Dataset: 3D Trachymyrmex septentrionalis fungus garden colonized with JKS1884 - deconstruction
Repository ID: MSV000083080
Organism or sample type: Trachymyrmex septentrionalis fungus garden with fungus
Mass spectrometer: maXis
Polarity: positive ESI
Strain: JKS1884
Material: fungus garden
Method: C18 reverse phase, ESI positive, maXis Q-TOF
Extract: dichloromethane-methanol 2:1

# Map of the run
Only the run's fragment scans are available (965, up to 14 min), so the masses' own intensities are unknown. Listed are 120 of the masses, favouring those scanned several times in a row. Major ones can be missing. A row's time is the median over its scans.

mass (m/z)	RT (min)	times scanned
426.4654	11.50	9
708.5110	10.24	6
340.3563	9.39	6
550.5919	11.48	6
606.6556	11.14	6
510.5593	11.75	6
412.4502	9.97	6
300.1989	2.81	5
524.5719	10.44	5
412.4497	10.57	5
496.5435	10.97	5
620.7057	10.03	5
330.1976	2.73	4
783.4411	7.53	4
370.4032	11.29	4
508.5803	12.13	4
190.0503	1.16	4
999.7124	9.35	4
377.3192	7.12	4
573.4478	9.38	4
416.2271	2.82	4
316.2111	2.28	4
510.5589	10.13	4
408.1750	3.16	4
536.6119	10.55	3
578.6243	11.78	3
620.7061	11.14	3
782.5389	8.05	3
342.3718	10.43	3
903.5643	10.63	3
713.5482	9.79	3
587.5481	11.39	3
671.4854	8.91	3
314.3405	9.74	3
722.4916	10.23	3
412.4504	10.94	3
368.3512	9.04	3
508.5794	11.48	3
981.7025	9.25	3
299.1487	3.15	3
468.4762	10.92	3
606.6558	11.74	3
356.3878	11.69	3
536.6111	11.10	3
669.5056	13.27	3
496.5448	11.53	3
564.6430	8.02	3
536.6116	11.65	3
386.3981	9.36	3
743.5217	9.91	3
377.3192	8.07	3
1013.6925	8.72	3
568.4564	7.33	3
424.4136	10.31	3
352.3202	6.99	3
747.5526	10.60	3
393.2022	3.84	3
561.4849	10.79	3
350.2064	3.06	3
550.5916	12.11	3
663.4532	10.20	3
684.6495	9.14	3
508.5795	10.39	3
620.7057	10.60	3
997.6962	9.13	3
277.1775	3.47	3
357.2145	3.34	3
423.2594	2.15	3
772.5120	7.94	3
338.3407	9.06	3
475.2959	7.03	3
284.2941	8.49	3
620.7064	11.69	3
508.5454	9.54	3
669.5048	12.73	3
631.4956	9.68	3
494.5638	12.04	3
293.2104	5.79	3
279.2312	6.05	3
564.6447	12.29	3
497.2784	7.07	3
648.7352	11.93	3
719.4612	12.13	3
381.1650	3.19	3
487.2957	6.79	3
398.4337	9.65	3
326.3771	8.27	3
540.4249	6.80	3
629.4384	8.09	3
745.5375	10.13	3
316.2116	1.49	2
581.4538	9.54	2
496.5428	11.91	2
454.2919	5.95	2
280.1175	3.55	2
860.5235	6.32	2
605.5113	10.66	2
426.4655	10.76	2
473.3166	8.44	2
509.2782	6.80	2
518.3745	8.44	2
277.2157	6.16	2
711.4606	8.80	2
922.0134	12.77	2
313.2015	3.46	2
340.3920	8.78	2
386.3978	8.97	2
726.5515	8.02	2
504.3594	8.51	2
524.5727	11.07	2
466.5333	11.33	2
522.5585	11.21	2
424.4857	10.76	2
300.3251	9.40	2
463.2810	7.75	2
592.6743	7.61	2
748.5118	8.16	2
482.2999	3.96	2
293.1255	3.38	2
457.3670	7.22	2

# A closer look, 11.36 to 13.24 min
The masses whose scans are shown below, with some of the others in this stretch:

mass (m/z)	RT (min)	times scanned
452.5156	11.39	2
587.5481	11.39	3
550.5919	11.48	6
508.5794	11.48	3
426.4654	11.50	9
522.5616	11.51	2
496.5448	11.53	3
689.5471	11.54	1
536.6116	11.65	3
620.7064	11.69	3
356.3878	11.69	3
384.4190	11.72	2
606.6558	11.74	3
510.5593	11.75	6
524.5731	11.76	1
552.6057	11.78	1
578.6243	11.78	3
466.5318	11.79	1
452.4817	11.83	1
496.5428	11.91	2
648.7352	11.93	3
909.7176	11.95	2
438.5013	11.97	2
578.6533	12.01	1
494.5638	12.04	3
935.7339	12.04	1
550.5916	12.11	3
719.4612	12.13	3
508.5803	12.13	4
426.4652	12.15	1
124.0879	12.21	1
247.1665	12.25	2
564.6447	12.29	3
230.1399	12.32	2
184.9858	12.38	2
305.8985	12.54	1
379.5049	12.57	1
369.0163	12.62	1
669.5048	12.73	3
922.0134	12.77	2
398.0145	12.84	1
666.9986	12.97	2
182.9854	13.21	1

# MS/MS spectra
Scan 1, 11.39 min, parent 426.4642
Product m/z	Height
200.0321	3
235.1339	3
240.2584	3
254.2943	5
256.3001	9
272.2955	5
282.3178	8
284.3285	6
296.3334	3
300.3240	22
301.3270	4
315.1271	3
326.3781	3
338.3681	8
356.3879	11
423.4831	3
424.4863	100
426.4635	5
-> The ion is C28H60NO+. This scan alone may not settle the call. Some main peaks are unassigned, so the spectrum may be mixed.

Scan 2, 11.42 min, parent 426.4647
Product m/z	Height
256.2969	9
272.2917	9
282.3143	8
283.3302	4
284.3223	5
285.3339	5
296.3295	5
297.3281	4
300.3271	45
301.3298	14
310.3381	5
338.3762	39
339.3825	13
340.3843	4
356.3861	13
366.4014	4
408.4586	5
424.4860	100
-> Best ion formula, uncertain: C28H60NO+. This scan alone may not settle the call.

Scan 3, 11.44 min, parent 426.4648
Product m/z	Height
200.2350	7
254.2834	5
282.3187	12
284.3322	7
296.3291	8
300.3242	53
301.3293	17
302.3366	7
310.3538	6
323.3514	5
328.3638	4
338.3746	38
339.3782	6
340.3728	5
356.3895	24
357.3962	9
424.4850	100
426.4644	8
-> Best ion formula, uncertain: C28H60NO+. This scan alone may not settle the call. Some main peaks are unassigned, so the spectrum may be mixed.

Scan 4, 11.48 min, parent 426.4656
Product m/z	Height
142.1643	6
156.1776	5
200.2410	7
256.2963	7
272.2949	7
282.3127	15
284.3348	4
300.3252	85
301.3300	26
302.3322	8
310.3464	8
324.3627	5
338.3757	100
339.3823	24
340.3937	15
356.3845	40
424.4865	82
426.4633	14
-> Best ion formula, uncertain: C28H60NO+. This scan alone may not settle the call.

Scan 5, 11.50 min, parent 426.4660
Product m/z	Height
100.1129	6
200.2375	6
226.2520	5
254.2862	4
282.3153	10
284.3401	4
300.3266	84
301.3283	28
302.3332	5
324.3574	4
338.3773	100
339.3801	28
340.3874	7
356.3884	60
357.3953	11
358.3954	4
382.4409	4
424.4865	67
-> Best ion formula, uncertain: C28H60NO+. This scan alone may not settle the call. Confidence 0.82.
Peak formulas, by exact mass: 100.1129 = C6H14N+; 200.2375 = C13H30N+; 282.3153 = C19H40N+; 300.3266 = C19H42NO+; 338.3773 = C23H48N+ loss of C5H12O; 356.3884 = C23H50NO+ loss of C5H10; 382.4409 = C26H56N+ loss of C2H4O

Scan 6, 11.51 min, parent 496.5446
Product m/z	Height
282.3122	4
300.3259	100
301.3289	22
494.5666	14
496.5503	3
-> The ion is C33H70NO+. Confidence 1.00.
Peak formulas, by exact mass: 300.3259 = C19H42NO+; 496.5503 = precursor

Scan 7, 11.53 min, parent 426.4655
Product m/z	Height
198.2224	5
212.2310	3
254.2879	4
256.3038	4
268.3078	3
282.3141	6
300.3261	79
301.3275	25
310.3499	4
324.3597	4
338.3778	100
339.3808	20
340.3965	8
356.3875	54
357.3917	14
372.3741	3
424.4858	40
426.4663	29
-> Best ion formula, uncertain: C28H60NO+. This scan alone may not settle the call. Confidence 0.81.
Peak formulas, by exact mass: 198.2224 = C13H28N+; 300.3261 = C19H42NO+; 338.3778 = C23H48N+ loss of C5H12O; 340.3965 = C23H50N+ loss of C5H10O; 356.3875 = C23H50NO+ loss of C5H10; 426.4663 = precursor

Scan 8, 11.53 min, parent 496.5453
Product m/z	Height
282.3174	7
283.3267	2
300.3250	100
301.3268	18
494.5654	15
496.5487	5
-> The ion is C33H70NO+. Confidence 1.00.
Peak formulas, by exact mass: 282.3174 = C19H40N+; 300.3250 = C19H42NO+; 496.5487 = precursor

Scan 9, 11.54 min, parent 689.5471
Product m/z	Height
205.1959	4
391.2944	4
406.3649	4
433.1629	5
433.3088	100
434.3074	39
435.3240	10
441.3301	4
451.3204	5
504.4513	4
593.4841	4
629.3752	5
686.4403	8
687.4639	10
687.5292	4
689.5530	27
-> Formula candidates: C38H77N2O6S+ 0.09.

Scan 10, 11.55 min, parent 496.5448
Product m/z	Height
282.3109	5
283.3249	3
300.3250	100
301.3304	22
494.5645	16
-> The ion is C33H70NO+.

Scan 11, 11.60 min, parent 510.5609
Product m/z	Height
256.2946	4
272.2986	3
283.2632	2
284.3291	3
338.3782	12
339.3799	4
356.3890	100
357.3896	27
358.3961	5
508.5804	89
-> Best ion formula, uncertain: C34H72NO+. This scan alone may not settle the call.

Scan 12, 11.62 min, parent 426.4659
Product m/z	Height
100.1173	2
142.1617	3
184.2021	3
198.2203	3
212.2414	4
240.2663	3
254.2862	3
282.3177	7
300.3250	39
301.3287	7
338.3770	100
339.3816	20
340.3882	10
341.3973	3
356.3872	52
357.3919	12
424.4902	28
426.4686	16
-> Best ion formula, uncertain: C28H60NO+. This scan alone may not settle the call. Confidence 0.79.
Peak formulas, by exact mass: 282.3177 = C19H40N+; 300.3250 = C19H42NO+; 338.3770 = C23H48N+ loss of C5H12O; 426.4686 = precursor

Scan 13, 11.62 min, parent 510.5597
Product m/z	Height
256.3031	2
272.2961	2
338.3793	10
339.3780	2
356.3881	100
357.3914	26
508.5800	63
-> Best ion formula, uncertain: C34H72NO+. This scan alone may not settle the call. Confidence 0.71.
Peak formulas, by exact mass: 338.3793 = C23H48N+; 356.3881 = C23H50NO+

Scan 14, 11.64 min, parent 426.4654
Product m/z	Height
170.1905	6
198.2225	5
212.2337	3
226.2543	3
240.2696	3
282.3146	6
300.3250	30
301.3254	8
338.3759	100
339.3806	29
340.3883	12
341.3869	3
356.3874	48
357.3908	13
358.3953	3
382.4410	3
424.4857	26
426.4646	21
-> Best ion formula, uncertain: C28H60NO+. This scan alone may not settle the call.

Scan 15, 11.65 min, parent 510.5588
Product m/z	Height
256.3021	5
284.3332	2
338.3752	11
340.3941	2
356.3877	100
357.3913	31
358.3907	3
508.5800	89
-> Best ion formula, uncertain: C34H72NO+. This scan alone may not settle the call.

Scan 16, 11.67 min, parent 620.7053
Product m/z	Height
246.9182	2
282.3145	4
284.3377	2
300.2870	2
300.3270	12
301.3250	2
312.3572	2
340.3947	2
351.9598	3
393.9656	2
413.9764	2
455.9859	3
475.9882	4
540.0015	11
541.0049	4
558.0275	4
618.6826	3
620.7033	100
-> Likely inorganic or metal-containing ion. This scan alone may not settle the call. Confidence 0.78.

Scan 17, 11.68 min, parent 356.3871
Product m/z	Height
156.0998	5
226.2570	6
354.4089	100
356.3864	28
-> Best ion formula, uncertain: C23H50NO+. This scan alone may not settle the call. Some main peaks are unassigned, so the spectrum may be mixed.

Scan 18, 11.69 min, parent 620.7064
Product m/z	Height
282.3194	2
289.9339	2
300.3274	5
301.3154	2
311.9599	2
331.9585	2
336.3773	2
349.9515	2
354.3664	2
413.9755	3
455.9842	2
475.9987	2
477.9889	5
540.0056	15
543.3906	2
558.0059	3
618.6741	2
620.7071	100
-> Likely inorganic or metal-containing ion. This scan alone may not settle the call. Confidence 0.72.

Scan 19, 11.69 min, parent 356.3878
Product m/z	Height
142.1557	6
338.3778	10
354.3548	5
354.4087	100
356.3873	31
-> Best ion formula, uncertain: C23H50NO+. This scan alone may not settle the call. Some main peaks are unassigned, so the spectrum may be mixed.

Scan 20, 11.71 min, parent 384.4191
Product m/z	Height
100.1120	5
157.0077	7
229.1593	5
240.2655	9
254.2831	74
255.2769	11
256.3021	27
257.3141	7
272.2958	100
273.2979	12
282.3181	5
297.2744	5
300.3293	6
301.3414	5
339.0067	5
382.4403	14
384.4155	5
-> The ion is C25H54NO+. This scan alone may not settle the call.

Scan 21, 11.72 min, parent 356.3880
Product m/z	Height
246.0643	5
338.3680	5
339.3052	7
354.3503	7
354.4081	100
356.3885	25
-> Best ion formula, uncertain: C23H50NO+. This scan alone may not settle the call. Some main peaks are unassigned, so the spectrum may be mixed.

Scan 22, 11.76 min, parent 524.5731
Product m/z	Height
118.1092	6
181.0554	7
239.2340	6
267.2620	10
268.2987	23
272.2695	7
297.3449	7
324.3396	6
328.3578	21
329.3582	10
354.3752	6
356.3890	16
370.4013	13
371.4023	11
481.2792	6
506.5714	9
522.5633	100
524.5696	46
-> Best ion formula, uncertain: C35H74NO+. This scan alone may not settle the call.

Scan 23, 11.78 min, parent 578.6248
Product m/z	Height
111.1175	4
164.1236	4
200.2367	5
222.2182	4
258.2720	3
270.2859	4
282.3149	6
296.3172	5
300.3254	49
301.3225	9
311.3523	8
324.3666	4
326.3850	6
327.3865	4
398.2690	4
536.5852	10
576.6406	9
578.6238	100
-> Best ion formula, uncertain: C39H80NO+. This scan alone may not settle the call. Confidence 0.70.
Peak formulas, by exact mass: 111.1175 = C8H15+; 200.2367 = C13H30N+; 282.3149 = C19H40N+; 300.3254 = C19H42NO+; 578.6238 = precursor

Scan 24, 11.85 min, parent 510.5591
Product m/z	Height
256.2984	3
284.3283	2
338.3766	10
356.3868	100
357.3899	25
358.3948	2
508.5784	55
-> Best ion formula, uncertain: C34H72NO+. This scan alone may not settle the call.

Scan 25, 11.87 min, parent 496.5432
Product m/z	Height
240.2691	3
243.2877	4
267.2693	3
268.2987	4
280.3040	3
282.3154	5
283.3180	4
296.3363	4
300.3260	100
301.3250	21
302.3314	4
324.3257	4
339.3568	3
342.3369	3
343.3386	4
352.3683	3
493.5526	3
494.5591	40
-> The ion is C33H70NO+. Confidence 1.00.
Peak formulas, by exact mass: 282.3154 = C19H40N+; 300.3260 = C19H42NO+

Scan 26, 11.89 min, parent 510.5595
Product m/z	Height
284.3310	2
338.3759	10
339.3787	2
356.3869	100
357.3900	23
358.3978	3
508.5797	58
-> Best ion formula, uncertain: C34H72NO+. This scan alone may not settle the call.

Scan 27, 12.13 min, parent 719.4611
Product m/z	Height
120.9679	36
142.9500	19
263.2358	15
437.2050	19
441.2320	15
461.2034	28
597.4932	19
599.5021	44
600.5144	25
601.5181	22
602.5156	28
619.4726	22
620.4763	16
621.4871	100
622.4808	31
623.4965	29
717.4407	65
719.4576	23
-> Likely the lipid PA 36:4 (C39H69O8P, [M+Na]+).

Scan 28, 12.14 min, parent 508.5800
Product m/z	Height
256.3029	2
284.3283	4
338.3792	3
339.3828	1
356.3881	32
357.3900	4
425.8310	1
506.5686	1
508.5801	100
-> Best ion formula, uncertain: C35H74N+. This scan alone may not settle the call.

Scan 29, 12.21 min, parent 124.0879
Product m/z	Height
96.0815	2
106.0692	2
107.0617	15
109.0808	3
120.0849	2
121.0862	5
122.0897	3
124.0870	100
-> Losses from the precursor: NH3 to 107.0617. Low-mass fragments fit 96.0815 C6H10N+.

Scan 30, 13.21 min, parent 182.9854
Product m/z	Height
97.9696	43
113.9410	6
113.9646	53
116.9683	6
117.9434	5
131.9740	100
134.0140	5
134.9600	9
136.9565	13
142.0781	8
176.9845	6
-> Likely inorganic or metal-containing ion. Confidence 0.80.

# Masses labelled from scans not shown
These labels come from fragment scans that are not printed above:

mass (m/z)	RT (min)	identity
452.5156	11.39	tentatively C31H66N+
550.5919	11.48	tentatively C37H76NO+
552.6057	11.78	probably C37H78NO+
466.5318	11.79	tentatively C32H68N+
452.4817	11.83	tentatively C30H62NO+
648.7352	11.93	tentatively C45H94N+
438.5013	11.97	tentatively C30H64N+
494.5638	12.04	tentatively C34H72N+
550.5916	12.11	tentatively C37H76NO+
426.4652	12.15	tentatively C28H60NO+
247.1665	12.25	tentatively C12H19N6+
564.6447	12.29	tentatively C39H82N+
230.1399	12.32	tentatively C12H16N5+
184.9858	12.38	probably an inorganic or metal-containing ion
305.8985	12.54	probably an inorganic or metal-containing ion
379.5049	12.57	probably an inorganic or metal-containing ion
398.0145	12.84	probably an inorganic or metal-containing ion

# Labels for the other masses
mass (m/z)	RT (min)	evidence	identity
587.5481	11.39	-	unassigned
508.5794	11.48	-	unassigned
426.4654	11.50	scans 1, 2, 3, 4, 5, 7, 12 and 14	probably C28H60NO+ (the spectrum may be mixed)
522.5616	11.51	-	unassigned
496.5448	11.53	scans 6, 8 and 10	C33H70NO+
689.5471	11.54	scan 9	unassigned
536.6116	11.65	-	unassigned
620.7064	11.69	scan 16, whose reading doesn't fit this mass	unassigned
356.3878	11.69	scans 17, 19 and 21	tentatively C23H50NO+ (the spectrum may be mixed)
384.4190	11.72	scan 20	probably C25H54NO+
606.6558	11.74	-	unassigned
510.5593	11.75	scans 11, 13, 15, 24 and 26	tentatively C34H72NO+
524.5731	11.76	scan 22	tentatively C35H74NO+
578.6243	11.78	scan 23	tentatively C39H80NO+
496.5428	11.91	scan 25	C33H70NO+
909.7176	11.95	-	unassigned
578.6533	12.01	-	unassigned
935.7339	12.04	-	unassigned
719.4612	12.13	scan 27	likely PA 36:4, C39H69O8P [M+Na]+
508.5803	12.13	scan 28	tentatively C35H74N+
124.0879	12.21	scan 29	unassigned
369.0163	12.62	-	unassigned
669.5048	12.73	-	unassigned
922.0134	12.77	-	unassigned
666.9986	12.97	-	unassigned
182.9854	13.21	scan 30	probably an inorganic or metal-containing ion